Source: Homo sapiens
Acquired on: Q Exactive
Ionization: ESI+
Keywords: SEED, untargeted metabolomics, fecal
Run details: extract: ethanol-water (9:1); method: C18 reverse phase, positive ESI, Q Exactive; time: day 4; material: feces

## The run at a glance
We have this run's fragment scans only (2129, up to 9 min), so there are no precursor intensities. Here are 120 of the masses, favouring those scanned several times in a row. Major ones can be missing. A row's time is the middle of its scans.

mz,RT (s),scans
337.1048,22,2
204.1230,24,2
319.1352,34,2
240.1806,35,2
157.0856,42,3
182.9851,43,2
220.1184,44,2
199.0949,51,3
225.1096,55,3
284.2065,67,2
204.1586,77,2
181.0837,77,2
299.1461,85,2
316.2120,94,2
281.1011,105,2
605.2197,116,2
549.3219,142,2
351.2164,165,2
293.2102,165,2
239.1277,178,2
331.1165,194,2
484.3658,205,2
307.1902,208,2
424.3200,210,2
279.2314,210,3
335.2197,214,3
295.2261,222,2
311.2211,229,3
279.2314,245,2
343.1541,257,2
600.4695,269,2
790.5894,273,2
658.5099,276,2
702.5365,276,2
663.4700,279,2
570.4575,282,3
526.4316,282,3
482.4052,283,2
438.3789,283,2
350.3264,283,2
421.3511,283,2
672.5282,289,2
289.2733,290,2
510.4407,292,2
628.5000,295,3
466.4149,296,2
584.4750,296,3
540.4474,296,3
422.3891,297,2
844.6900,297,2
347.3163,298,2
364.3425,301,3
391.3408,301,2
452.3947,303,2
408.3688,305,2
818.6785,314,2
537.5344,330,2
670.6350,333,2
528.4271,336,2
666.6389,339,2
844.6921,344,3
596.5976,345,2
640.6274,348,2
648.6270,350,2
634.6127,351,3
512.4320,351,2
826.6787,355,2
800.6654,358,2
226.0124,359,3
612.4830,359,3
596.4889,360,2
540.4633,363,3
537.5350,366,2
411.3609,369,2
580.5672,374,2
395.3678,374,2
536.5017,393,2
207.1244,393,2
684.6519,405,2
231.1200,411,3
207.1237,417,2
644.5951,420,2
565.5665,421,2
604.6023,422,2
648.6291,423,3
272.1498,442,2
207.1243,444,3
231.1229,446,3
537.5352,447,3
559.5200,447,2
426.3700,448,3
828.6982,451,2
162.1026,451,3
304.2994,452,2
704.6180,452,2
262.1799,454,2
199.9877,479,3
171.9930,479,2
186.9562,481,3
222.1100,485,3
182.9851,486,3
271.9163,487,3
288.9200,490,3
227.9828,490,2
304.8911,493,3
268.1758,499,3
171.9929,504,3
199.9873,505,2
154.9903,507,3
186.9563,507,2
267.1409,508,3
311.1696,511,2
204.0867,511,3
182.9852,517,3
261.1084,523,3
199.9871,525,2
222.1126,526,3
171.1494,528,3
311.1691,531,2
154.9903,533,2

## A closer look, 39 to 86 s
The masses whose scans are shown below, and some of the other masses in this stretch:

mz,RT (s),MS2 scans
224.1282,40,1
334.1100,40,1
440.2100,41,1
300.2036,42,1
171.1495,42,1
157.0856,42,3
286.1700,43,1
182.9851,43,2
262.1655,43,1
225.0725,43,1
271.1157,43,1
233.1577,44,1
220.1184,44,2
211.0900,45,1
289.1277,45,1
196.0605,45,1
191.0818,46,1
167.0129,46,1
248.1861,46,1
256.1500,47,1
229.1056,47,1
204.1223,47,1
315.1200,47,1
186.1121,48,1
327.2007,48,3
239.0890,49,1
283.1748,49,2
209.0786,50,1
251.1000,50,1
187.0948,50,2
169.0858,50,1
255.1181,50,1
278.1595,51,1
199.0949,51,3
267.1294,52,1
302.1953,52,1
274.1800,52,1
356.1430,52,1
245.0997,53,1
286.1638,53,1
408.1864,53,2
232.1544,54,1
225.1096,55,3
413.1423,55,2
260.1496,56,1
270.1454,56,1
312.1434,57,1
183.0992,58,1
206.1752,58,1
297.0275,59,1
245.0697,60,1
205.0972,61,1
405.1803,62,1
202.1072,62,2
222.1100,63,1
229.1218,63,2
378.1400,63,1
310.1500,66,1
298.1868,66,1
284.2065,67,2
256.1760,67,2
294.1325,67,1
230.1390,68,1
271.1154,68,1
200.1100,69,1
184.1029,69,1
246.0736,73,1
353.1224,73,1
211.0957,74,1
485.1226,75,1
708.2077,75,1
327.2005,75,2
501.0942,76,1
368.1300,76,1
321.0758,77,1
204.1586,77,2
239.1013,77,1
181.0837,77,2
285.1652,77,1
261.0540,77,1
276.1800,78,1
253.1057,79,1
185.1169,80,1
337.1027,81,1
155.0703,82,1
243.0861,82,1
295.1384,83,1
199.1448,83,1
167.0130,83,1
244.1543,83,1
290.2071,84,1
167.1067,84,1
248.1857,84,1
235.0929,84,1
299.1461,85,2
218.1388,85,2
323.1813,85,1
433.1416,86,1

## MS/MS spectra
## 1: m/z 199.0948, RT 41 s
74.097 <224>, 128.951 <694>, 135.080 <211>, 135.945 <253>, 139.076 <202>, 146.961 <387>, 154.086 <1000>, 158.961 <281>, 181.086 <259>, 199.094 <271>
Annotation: Ion formula C10H15O4+; adduct and structure open. This scan alone may not settle the call. Some main peaks are unassigned, so the spectrum may be mixed.

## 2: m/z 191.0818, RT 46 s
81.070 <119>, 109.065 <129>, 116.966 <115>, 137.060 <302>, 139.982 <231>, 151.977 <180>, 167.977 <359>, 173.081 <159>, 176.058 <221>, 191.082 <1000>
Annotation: Likely formula C10H10N2O2 ([M+H]+, ion C10H11N2O2+).

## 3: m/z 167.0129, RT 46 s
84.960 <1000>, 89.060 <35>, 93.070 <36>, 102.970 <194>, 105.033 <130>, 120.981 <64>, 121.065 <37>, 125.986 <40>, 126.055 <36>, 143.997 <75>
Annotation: Likely inorganic or metal-containing ion.

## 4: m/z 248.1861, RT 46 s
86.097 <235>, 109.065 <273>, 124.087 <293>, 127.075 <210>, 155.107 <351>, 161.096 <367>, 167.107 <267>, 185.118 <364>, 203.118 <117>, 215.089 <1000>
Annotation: Best ion formula, uncertain: C12H26NO4+.

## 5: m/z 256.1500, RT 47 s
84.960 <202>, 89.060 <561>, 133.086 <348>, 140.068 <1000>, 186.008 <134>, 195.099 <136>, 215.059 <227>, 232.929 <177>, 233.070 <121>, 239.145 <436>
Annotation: By mass alone: 89.060 C4H9O2+.

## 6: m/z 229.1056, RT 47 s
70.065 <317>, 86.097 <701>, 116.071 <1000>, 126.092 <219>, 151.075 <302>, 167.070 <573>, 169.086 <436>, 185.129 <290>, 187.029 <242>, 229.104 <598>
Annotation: By mass alone: 86.097 C5H12N+, 70.065 C4H8N+.

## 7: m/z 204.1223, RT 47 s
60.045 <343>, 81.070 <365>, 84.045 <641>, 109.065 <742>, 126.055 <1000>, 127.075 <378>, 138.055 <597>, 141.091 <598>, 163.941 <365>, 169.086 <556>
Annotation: Best ion formula, uncertain: C9H18NO4+.
Assigned peaks:
81.070 C6H9+
109.065 C7H9O+
127.075 C7H11O2+ (loss of C2H7NO2)
141.091 C8H13O2+ (loss of CH5NO2)
169.086 C9H13O3+ (loss of H2O + NH3)

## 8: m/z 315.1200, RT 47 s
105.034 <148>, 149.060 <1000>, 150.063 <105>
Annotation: Best ion formula, uncertain: C18H19O5+. Another ion of the same compound would help confirm this.
Assigned peaks:
105.034 C7H5O+
149.060 C9H9O2+

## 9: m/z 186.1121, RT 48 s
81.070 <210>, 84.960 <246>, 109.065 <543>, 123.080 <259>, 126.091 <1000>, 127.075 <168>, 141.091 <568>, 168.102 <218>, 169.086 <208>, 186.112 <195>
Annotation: Ion formula C9H16NO3+; adduct and structure open.
Assigned peaks:
81.070 C6H9+
109.065 C7H9O+ (loss of C2H7NO2)
123.080 C8H11O+ (loss of CH5NO2)
126.091 C7H12NO+ (loss of C2H4O2)
127.075 C7H11O2+ (loss of C2H5NO)
141.091 C8H13O2+ (loss of CH3NO)
168.102 C9H14NO2+ (loss of H2O)
169.086 C9H13O3+ (loss of NH3)
186.112 C9H16NO3+ precursor

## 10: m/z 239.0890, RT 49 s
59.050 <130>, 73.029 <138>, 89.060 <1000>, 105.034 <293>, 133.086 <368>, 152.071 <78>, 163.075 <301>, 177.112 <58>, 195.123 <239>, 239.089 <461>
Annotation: Best ion formula, uncertain: C10H16NaO5+. This scan alone may not settle the call.
Assigned peaks:
59.050 C3H7O+
73.029 C3H5O2+
89.060 C4H9O2+
105.034 C7H5O+
133.086 C6H13O3+
163.075 C10H11O2+
239.089 C10H16NaO5+ precursor

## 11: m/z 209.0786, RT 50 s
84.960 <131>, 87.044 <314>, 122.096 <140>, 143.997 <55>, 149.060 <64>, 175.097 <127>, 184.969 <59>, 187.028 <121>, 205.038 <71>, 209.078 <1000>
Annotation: Ion formula C9H14NaO4+; adduct and structure open. Another ion of the same compound would help confirm this.

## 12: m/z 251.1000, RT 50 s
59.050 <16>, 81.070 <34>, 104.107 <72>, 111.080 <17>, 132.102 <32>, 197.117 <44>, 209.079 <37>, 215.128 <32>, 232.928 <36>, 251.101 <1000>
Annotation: Likely formula C10H16N2O4 ([M+Na]+, ion C10H16N2NaO4+). Another ion of the same compound would help confirm this.
Assigned peaks:
59.050 C3H7O+
81.070 C6H9+
104.107 C5H14NO+
111.080 C7H11O+
132.102 C6H14NO2+
209.079 C9H14NaO4+ (loss of CH2N2)
251.101 C10H16N2NaO4+ precursor

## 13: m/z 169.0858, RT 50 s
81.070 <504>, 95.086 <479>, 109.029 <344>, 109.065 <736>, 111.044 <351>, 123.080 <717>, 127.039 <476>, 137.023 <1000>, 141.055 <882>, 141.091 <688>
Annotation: Likely formula C9H12O3 ([M+H]+, ion C9H13O3+).
Assigned peaks:
81.070 C6H9+ (loss of C3H4O3)
95.086 C7H11+ (loss of C2H2O3)
109.029 C6H5O2+ (loss of C3H8O)
109.065 C7H9O+ (loss of C2H4O2)
111.044 C6H7O2+ (loss of C3H6O)
123.080 C8H11O+ (loss of CH2O2)
127.039 C6H7O3+ (loss of C3H6)
141.055 C7H9O3+ (loss of C2H4)
141.091 C8H13O2+ (loss of CO)
Structure candidates for C9H12O3 [M+H]+, most likely first:
5% Epoxyoxophorone, CC1(C)CC(=O)C2OC2(C)C1=O
5% 8-oxaspiro[4.5]decane-7,9-dione, O=C1CC2(CCCC2)CC(=O)O1
90% something else

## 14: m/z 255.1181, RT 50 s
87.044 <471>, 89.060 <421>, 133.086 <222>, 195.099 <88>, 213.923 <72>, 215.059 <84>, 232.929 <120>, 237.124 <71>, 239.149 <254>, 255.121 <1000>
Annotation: Best ion formula, uncertain: C11H20NaO5+. This scan alone may not settle the call.
Assigned peaks:
87.044 C4H7O2+
89.060 C4H9O2+
133.086 C6H13O3+
195.099 C9H16NaO3+ (loss of C2H4O2)
255.121 C11H20NaO5+ precursor

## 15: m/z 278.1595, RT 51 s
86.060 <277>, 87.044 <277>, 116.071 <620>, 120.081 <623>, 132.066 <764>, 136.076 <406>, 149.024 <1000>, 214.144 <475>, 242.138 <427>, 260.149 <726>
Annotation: Likely formula C12H23NO6 ([M+H]+, ion C12H24NO6+).
Assigned peaks:
86.060 C4H8NO+
87.044 C4H7O2+
116.071 C5H10NO2+
120.081 C8H10N+
132.066 C5H10NO3+
136.076 C8H10NO+
149.024 C8H5O3+
214.144 C11H20NO3+ (loss of CH2O2 + H2O)
242.138 C12H20NO4+ (loss of 2 H2O)
260.149 C12H22NO5+ (loss of H2O)
Structure candidates for C12H23NO6 [M+H]+, most likely first:
19% O=C(O)CCCCCN1CC(O)C(O)C(O)C1CO
81% something else

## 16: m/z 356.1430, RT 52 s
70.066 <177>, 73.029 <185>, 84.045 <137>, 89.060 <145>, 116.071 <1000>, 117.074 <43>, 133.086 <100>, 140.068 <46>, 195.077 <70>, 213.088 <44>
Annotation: Best ion formula, uncertain: C15H22N3O7+. Another ion of the same compound would help confirm this.
Assigned peaks:
70.066 C4H8N+
73.029 C3H5O2+
84.045 C4H6NO+
89.060 C4H9O2+
116.071 C5H10NO2+
133.086 C6H13O3+
195.077 C9H11N2O3+
213.088 C9H13N2O4+

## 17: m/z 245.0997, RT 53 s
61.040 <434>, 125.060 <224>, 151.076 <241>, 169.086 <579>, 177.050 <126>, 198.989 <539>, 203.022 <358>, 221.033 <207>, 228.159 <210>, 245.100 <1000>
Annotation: Best ion formula, uncertain: C9H18NaO6+. This scan alone may not settle the call.

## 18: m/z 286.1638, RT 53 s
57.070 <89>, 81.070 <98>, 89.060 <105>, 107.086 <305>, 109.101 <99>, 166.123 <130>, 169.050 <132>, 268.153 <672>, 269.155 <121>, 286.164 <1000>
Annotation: Likely formula C14H23NO5 ([M+H]+, ion C14H24NO5+).
Assigned peaks:
57.070 C4H9+
81.070 C6H9+
89.060 C4H9O2+
107.086 C8H11+
109.101 C8H13+
166.123 C10H16NO+
169.050 C8H9O4+
268.153 C14H22NO4+ (loss of H2O)
286.164 C14H24NO5+ precursor

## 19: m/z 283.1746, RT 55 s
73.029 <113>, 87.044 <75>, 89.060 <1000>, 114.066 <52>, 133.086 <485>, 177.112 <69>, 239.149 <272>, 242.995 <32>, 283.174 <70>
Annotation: C12H26O7, seen as [M+H]+. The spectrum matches Hexaethylene glycol, OCCOCCOCCOCCOCCOCCO (MSI level 2).
Assigned peaks:
87.044 C4H7O2+
89.060 C4H9O2+ (piece *CCOCCO)
133.086 C6H13O3+ (piece *CCOCCOCCO)
177.112 C8H17O4+ (piece *CCOCCOCCOCCO)
239.149 C10H23O6+ (loss of C2H4O)
283.174 C12H27O7+ precursor

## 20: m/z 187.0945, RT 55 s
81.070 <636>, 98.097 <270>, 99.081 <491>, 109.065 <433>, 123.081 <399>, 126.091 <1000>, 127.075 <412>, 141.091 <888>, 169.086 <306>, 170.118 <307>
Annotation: Unknown.

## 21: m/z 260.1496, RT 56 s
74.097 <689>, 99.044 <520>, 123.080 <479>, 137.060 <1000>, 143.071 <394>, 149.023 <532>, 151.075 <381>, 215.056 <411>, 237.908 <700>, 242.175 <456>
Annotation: Best ion formula, uncertain: C12H22NO5+.
Assigned peaks:
74.097 C4H12N+
99.044 C5H7O2+
123.080 C8H11O+
137.060 C8H9O2+
143.071 C7H11O3+
151.075 C9H11O2+

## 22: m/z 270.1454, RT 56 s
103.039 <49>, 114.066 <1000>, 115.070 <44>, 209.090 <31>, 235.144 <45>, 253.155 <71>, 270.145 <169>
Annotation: Candidate ion formulas, none certain: C12H20N3O4+, score 0.14.

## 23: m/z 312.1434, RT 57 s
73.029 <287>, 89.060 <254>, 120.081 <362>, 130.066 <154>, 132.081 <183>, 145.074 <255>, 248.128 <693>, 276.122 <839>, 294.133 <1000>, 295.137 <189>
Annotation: Likely formula C15H21NO6 ([M+H]+, ion C15H22NO6+).
Assigned peaks:
73.029 C3H5O2+
89.060 C4H9O2+
120.081 C8H10N+
130.066 C9H8N+
132.081 C9H10N+
248.128 C14H18NO3+ (loss of CH2O2 + H2O)
276.122 C15H18NO4+ (loss of 2 H2O)
294.133 C15H20NO5+ (loss of H2O)
Structure candidates for C15H21NO6 [M+H]+, most likely first:
13% CC1OC(O)(CNC(Cc2ccccc2)C(=O)O)C(O)C1O (in silico)
87% something else

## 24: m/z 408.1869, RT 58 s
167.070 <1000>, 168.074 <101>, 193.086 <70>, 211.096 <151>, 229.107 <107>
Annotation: [M+NH4]+ of C17H26O10; a weak lead is COc1cc(CC(O)CO)cc(OC)c1OC1OC(CO)C(O)C(O)C1O or something close to it.
Assigned peaks:
167.070 C9H11O3+
193.086 C11H13O3+
211.096 C11H15O4+
229.107 C11H17O5+

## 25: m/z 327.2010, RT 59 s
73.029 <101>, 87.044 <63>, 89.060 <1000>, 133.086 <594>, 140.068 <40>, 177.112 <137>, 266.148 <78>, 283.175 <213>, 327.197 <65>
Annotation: Ion formula C14H31O8+; adduct and structure open.
Assigned peaks:
73.029 C3H5O2+
87.044 C4H7O2+
89.060 C4H9O2+
133.086 C6H13O3+
177.112 C8H17O4+
283.175 C12H27O7+ (loss of C2H4O)

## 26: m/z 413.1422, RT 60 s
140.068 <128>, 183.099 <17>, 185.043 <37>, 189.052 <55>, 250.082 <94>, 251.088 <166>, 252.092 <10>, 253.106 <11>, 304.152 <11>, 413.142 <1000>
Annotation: Comes out with scan 24, and together they fit one molecule, C17H26O10, as [M+NH4]+ there and [M+Na]+ here. That would make the ion C17H26NaO10+.
Assigned peaks:
183.099 C8H16NaO3+
185.043 C6H10NaO5+
189.052 C9H10NaO3+
250.082 C11H15NaO5+•
251.088 C11H16NaO5+
413.142 C17H26NaO10+ precursor
Structure candidates for C17H26O10 [M+Na]+, most likely first:
48% COc1cc(CC(O)CO)cc(OC)c1OC1OC(CO)C(O)C(O)C1O
52% something else

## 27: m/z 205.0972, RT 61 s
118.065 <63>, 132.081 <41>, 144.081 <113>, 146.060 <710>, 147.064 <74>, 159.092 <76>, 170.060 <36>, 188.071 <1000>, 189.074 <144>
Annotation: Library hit: Tryptophan; C11H12N2O2; [M+H]+; c1cccc2[nH]cc(CC(N)C(=O)O)c12. The spectrum does not separate it from O=C(O)CNCc1c[nH]c2ccccc12.
Assigned peaks:
118.065 C8H8N+ (loss of C3H5NO2)
132.081 C9H10N+ (loss of C2H3NO2)
144.081 C10H10N+ (loss of CH3NO2)
146.060 C9H8NO+ (loss of C2H5NO)
159.092 C10H11N2+ (loss of CH2O2)
170.060 C11H8NO+ (loss of H2O + NH3)
188.071 C11H10NO2+ (loss of NH3)

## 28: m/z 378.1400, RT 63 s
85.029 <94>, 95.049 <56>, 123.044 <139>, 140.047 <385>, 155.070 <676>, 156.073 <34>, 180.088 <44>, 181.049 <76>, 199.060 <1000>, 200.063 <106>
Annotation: Glucosyringic acid, COc1cc(C(=O)O)cc(OC)c1OC1OC(CO)C(O)C(O)C1O or a close isomer (C15H20O10, [M+NH4]+).
Assigned peaks:
85.029 C4H5O2+
95.049 C6H7O+
123.044 C7H7O2+
140.047 C7H8O3+•
155.070 C8H11O3+
180.088 C6H14NO5+
181.049 C9H9O4+
199.060 C9H11O5+
Structure candidates for C15H20O10 [M+NH4]+, most likely first:
40% Glucosyringic acid, COc1cc(C(=O)O)cc(OC)c1OC1OC(CO)C(O)C(O)C1O
12% Benzoic acid + 1O, 2MeO, O-Hex, COc1cc(C(=O)OC2OC(CO)C(O)C(O)C2O)cc(OC)c1O
48% something else

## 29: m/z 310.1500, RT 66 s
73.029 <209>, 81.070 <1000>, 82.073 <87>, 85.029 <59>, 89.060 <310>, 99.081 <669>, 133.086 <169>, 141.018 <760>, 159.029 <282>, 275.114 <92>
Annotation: Likely formula C12H20O8 ([M+NH4]+, ion C12H24NO8+).
Assigned peaks:
73.029 C3H5O2+
81.070 C6H9+
85.029 C4H5O2+
89.060 C4H9O2+
99.081 C6H11O+
133.086 C6H13O3+
141.018 C6H5O4+
159.029 C6H7O5+
275.114 C12H19O7+ (loss of H2O + NH3)
Structure candidates for C12H20O8 [M+NH4]+, most likely first:
10% O=C(O)C1OC(OC2CCCCC2O)C(O)C(O)C1O
4% O=C(O)C1OC(OC2CCC(O)CC2)C(O)C(O)C1O (in silico)
86% something else

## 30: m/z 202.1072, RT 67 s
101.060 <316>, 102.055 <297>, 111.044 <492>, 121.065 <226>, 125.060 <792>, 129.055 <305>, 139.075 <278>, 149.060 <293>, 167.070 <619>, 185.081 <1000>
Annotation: Ion formula C9H16NO4+; adduct and structure open.
Assigned peaks:
101.060 C5H9O2+
111.044 C6H7O2+ (loss of C3H9NO2)
121.065 C8H9O+
125.060 C7H9O2+ (loss of C2H7NO2)
129.055 C6H9O3+ (loss of C3H7NO)
139.075 C8H11O2+ (loss of CH5NO2)
149.060 C9H9O2+ (loss of 2 H2O + NH3)
167.070 C9H11O3+ (loss of H2O + NH3)
185.081 C9H13O4+ (loss of NH3)

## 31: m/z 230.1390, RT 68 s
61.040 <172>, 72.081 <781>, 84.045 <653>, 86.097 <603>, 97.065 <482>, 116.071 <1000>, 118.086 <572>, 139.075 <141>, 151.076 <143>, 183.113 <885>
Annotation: Likely formula C11H19NO4 ([M+H]+, ion C11H20NO4+).
Assigned peaks:
72.081 C4H10N+
84.045 C4H6NO+
86.097 C5H12N+
97.065 C6H9O+
116.071 C5H10NO2+
118.086 C5H12NO2+
139.075 C8H11O2+ (loss of C3H9NO2)
151.076 C9H11O2+
Structure candidates for C11H19NO4 [M+H]+, most likely first:
11% 3-methyl-2-(5-oxohexanoylamino)butanoic acid, CC(=O)CCCC(=O)NC(C(=O)O)C(C)C
89% something else

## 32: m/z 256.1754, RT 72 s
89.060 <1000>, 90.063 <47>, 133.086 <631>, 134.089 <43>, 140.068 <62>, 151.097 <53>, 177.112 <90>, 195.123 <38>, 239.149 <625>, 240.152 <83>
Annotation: pentaethylene glycol, OCCOCCOCCOCCOCCO; C10H22O6, [M+NH4]+. No standard was run.
Assigned peaks:
89.060 C4H9O2+ (piece *CCOCCO)
133.086 C6H13O3+ (piece *CCOCCOCCO)
151.097 C6H15O4+ (piece *OCCOCCOCCO)
177.112 C8H17O4+ (piece *CCOCCOCCOCCO)
239.149 C10H23O6+ (loss of NH3)
Structure candidates for C10H22O6 [M+NH4]+, most likely first:
91% pentaethylene glycol, OCCOCCOCCOCCOCCO
9% something else

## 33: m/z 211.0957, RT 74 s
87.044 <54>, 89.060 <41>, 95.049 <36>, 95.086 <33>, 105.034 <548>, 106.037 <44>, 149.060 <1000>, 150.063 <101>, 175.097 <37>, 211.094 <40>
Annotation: Tentatively 2-(2-Hydroxyethoxy)ethyl benzoate, O=C(OCCOCCO)c1ccccc1 (C11H14O4, [M+H]+). This scan alone may not settle the call.
Assigned peaks:
87.044 C4H7O2+
89.060 C4H9O2+
105.034 C7H5O+
149.060 C9H9O2+ (loss of C2H6O2)
211.094 C11H15O4+ precursor
Structure candidates for C11H14O4 [M+H]+, most likely first:
66% 2-(2-Hydroxyethoxy)ethyl benzoate, O=C(OCCOCCO)c1ccccc1
34% something else

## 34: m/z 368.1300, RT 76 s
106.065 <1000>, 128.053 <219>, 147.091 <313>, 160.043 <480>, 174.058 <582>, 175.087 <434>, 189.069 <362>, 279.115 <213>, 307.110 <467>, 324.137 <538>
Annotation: Likely formula C16H21N3O5S ([M+H]+, ion C16H22N3O5S+).
Assigned peaks:
106.065 C7H8N+
128.053 C6H10NS+
147.091 C9H11N2+
160.043 C6H10NO2S+
174.058 C7H12NO2S+
175.087 C10H11N2O+
279.115 C14H19N2O2S+ (loss of C2H3NO3)
307.110 C15H19N2O3S+ (loss of CH3NO2)
324.137 C15H22N3O3S+ (loss of CO2)
Structure candidates for C16H21N3O5S [M+H]+, most likely first:
43% CC1(C)SC(C(NC(=O)C(N)c2ccccc2)C(=O)O)NC1C(=O)O
3% CC(C)(S)C(N=CC(NC(=O)C(N)c1ccccc1)C(=O)O)C(=O)O (in silico)
54% something else

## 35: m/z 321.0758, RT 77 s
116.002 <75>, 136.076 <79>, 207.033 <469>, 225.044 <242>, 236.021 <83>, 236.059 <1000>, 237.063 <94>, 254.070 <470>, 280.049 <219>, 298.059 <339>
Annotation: Best ion formula, uncertain: C14H14ClN4O3+.
Assigned peaks:
116.002 C3H3ClN3+
136.076 C8H10NO+
207.033 C10H8ClN2O+
225.044 C10H10ClN2O2+ (loss of C4H4N2O)
236.021 C10H7ClN3O2+ (loss of C4H7NO)
236.059 C11H11ClN3O+ (loss of C3H3NO2)
254.070 C11H13ClN3O2+ (loss of C3HNO)
280.049 C12H11ClN3O3+ (loss of C2H3N)

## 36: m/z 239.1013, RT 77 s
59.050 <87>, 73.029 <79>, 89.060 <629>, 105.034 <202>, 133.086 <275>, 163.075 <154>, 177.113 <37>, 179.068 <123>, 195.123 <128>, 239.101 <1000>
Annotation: By mass alone: 89.060 C4H9O2+, 73.029 C3H5O2+, 59.050 C3H7O+.

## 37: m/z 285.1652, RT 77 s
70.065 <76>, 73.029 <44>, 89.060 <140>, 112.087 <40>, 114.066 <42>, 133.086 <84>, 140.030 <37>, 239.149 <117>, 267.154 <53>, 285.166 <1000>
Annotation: Precursor loses H2O to 267.154. By mass alone: 89.060 C4H9O2+, 73.029 C3H5O2+, 70.065 C4H8N+. Candidate ion formulas, none certain: C10H25N2O7+, score 0.27.

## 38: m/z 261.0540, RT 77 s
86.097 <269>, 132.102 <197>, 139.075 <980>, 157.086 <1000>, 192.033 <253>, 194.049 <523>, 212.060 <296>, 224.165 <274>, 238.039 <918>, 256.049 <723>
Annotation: By mass alone: 86.097 C5H12N+.

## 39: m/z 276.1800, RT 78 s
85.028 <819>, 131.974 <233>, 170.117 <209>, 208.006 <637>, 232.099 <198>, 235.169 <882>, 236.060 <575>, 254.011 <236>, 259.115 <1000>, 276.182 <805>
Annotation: Ion formula C13H26NO5+; adduct and structure open. This scan alone may not settle the call.

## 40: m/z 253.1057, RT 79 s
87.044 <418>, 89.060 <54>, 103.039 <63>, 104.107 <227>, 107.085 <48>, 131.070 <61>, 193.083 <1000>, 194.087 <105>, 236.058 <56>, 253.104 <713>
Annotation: Best ion formula, uncertain: C11H18NaO5+.
Assigned peaks:
87.044 C4H7O2+
89.060 C4H9O2+
103.039 C4H7O3+
107.085 C8H11+
131.070 C6H11O3+
193.083 C9H14NaO3+ (loss of C2H4O2)
253.104 C11H18NaO5+ precursor

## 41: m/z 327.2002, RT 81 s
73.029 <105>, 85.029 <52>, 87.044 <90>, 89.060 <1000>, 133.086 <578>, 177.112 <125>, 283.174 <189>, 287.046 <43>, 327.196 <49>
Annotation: Tentatively heptaethylene glycol, OCCOCCOCCOCCOCCOCCOCCO (C14H30O8, [M+H]+). Likely class: Organooxygen compounds.
Assigned peaks:
73.029 C3H5O2+
85.029 C4H5O2+
87.044 C4H7O2+
89.060 C4H9O2+
133.086 C6H13O3+
177.112 C8H17O4+
283.174 C12H27O7+ (loss of C2H4O)
Structure candidates for C14H30O8 [M+H]+, most likely first:
58% heptaethylene glycol, OCCOCCOCCOCCOCCOCCOCCO
42% something else

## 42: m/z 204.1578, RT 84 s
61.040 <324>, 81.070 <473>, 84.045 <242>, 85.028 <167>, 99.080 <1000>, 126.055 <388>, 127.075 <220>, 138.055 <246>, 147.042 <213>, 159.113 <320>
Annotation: Best ion formula, uncertain: C10H22NO3+.
Assigned peaks:
81.070 C6H9+
85.028 C4H5O2+
99.080 C6H11O+
127.075 C7H11O2+

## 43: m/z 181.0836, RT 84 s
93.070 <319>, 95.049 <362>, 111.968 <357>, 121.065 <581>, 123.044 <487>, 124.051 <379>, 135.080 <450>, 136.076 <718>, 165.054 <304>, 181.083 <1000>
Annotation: Best ion formula, uncertain: C8H14NaO3+. This scan alone may not settle the call.

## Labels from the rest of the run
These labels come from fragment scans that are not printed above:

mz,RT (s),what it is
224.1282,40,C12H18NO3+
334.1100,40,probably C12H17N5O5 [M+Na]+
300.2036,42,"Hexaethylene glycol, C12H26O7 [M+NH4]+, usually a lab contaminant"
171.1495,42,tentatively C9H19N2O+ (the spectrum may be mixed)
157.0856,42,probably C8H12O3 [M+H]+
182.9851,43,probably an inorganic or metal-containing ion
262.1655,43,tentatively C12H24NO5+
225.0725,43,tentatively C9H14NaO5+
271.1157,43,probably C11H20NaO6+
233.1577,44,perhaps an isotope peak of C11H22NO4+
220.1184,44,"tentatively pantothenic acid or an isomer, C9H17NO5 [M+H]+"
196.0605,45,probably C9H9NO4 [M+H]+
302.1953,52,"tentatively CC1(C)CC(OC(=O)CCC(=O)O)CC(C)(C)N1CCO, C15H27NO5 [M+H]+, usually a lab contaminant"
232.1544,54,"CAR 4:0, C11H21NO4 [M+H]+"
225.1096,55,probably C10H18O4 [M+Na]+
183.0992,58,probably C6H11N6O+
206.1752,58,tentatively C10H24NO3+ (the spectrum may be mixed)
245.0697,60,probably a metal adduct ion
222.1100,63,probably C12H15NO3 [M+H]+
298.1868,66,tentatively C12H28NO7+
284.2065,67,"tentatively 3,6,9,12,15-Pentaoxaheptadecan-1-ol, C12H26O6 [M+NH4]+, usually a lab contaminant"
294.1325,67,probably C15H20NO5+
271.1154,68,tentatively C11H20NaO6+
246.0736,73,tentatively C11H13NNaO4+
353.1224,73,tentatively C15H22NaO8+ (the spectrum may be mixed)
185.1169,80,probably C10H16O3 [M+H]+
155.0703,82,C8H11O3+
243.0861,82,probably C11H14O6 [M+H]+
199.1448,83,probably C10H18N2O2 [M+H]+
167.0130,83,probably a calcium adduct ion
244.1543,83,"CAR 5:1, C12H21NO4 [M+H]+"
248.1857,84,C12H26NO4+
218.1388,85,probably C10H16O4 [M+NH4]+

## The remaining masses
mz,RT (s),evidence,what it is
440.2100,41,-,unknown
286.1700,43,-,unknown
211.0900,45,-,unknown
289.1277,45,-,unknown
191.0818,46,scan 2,probably C10H10N2O2 [M+H]+
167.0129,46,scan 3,probably an inorganic or metal-containing ion
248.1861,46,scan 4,tentatively C12H26NO4+
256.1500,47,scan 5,unknown
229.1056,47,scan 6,unknown
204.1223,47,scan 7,tentatively C9H18NO4+
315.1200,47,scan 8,tentatively C18H19O5+
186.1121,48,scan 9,C9H16NO3+
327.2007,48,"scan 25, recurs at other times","C14H31O8+ (perhaps background, or a peak's tail)"
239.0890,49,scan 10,tentatively C10H16NaO5+
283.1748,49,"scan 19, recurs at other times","putatively Hexaethylene glycol, C12H26O7 [M+H]+, usually a lab contaminant (perhaps background, or a peak's tail)"
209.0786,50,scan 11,probably C9H14NaO4+
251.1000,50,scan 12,probably C10H16N2O4 [M+Na]+
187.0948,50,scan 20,unknown
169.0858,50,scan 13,probably C9H12O3 [M+H]+
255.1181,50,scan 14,tentatively C11H20NaO5+
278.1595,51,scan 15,probably C12H23NO6 [M+H]+
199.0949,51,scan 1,probably C10H15O4+ (the spectrum may be mixed)
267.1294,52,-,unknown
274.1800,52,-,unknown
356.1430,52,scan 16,tentatively C15H22N3O7+
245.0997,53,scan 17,tentatively C9H18NaO6+
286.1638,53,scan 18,probably C14H23NO5 [M+H]+
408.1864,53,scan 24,"tentatively COc1cc(CC(O)CO)cc(OC)c1OC1OC(CO)C(O)C(O)C1O or an isomer, C17H26O10 [M+NH4]+"
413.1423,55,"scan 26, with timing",probably [M+Na]+ of the molecule that gives 408.1864 (tentatively COc1cc(CC(O)CO)cc(OC)c1OC1OC(CO)C(O)C(O)C1O or an isomer)
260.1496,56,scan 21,tentatively C12H22NO5+
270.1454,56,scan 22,unknown
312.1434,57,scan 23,probably C15H21NO6 [M+H]+
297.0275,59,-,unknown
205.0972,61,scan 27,"putatively Tryptophan or an isomer, C11H12N2O2 [M+H]+"
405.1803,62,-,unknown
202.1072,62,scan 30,C9H16NO4+
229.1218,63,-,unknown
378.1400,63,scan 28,"Glucosyringic acid or an isomer, C15H20O10 [M+NH4]+"
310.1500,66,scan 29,probably C12H20O8 [M+NH4]+
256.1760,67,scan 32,"pentaethylene glycol, C10H22O6 [M+NH4]+, usually a lab contaminant"
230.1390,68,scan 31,probably C11H19NO4 [M+H]+
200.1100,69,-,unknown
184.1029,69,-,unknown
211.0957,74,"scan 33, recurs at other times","tentatively 2-(2-Hydroxyethoxy)ethyl benzoate, C11H14O4 [M+H]+, usually a lab contaminant (perhaps background, or a peak's tail)"
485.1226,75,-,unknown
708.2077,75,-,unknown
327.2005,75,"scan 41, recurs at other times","tentatively heptaethylene glycol, C14H30O8 [M+H]+, usually a lab contaminant (perhaps background, or a peak's tail)"
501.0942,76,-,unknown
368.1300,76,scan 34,probably C16H21N3O5S [M+H]+
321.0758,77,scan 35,tentatively C14H14ClN4O3+
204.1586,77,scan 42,tentatively C10H22NO3+
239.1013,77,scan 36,unknown
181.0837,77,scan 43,tentatively C8H14NaO3+
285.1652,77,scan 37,unknown
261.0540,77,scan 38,unknown
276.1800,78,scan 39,probably C13H26NO5+
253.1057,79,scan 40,tentatively C11H18NaO5+
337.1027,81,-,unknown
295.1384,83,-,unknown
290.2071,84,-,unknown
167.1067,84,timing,probably [M+H-H2O]+ of the molecule that gives 185.1169 (C10H16O3)
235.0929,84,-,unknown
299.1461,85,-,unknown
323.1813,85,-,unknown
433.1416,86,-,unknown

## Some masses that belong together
- At 53 s, 2 masses probably come from one molecule, tentatively COc1cc(CC(O)CO)cc(OC)c1OC1OC(CO)C(O)C(O)C1O or an isomer (C17H26O10): 408.1864 [M+NH4]+ and 413.1423 [M+Na]+.
- At 80 s, 2 masses probably come from one molecule, C10H16O3: 185.1169 [M+H]+ and 167.1067 [M+H-H2O]+.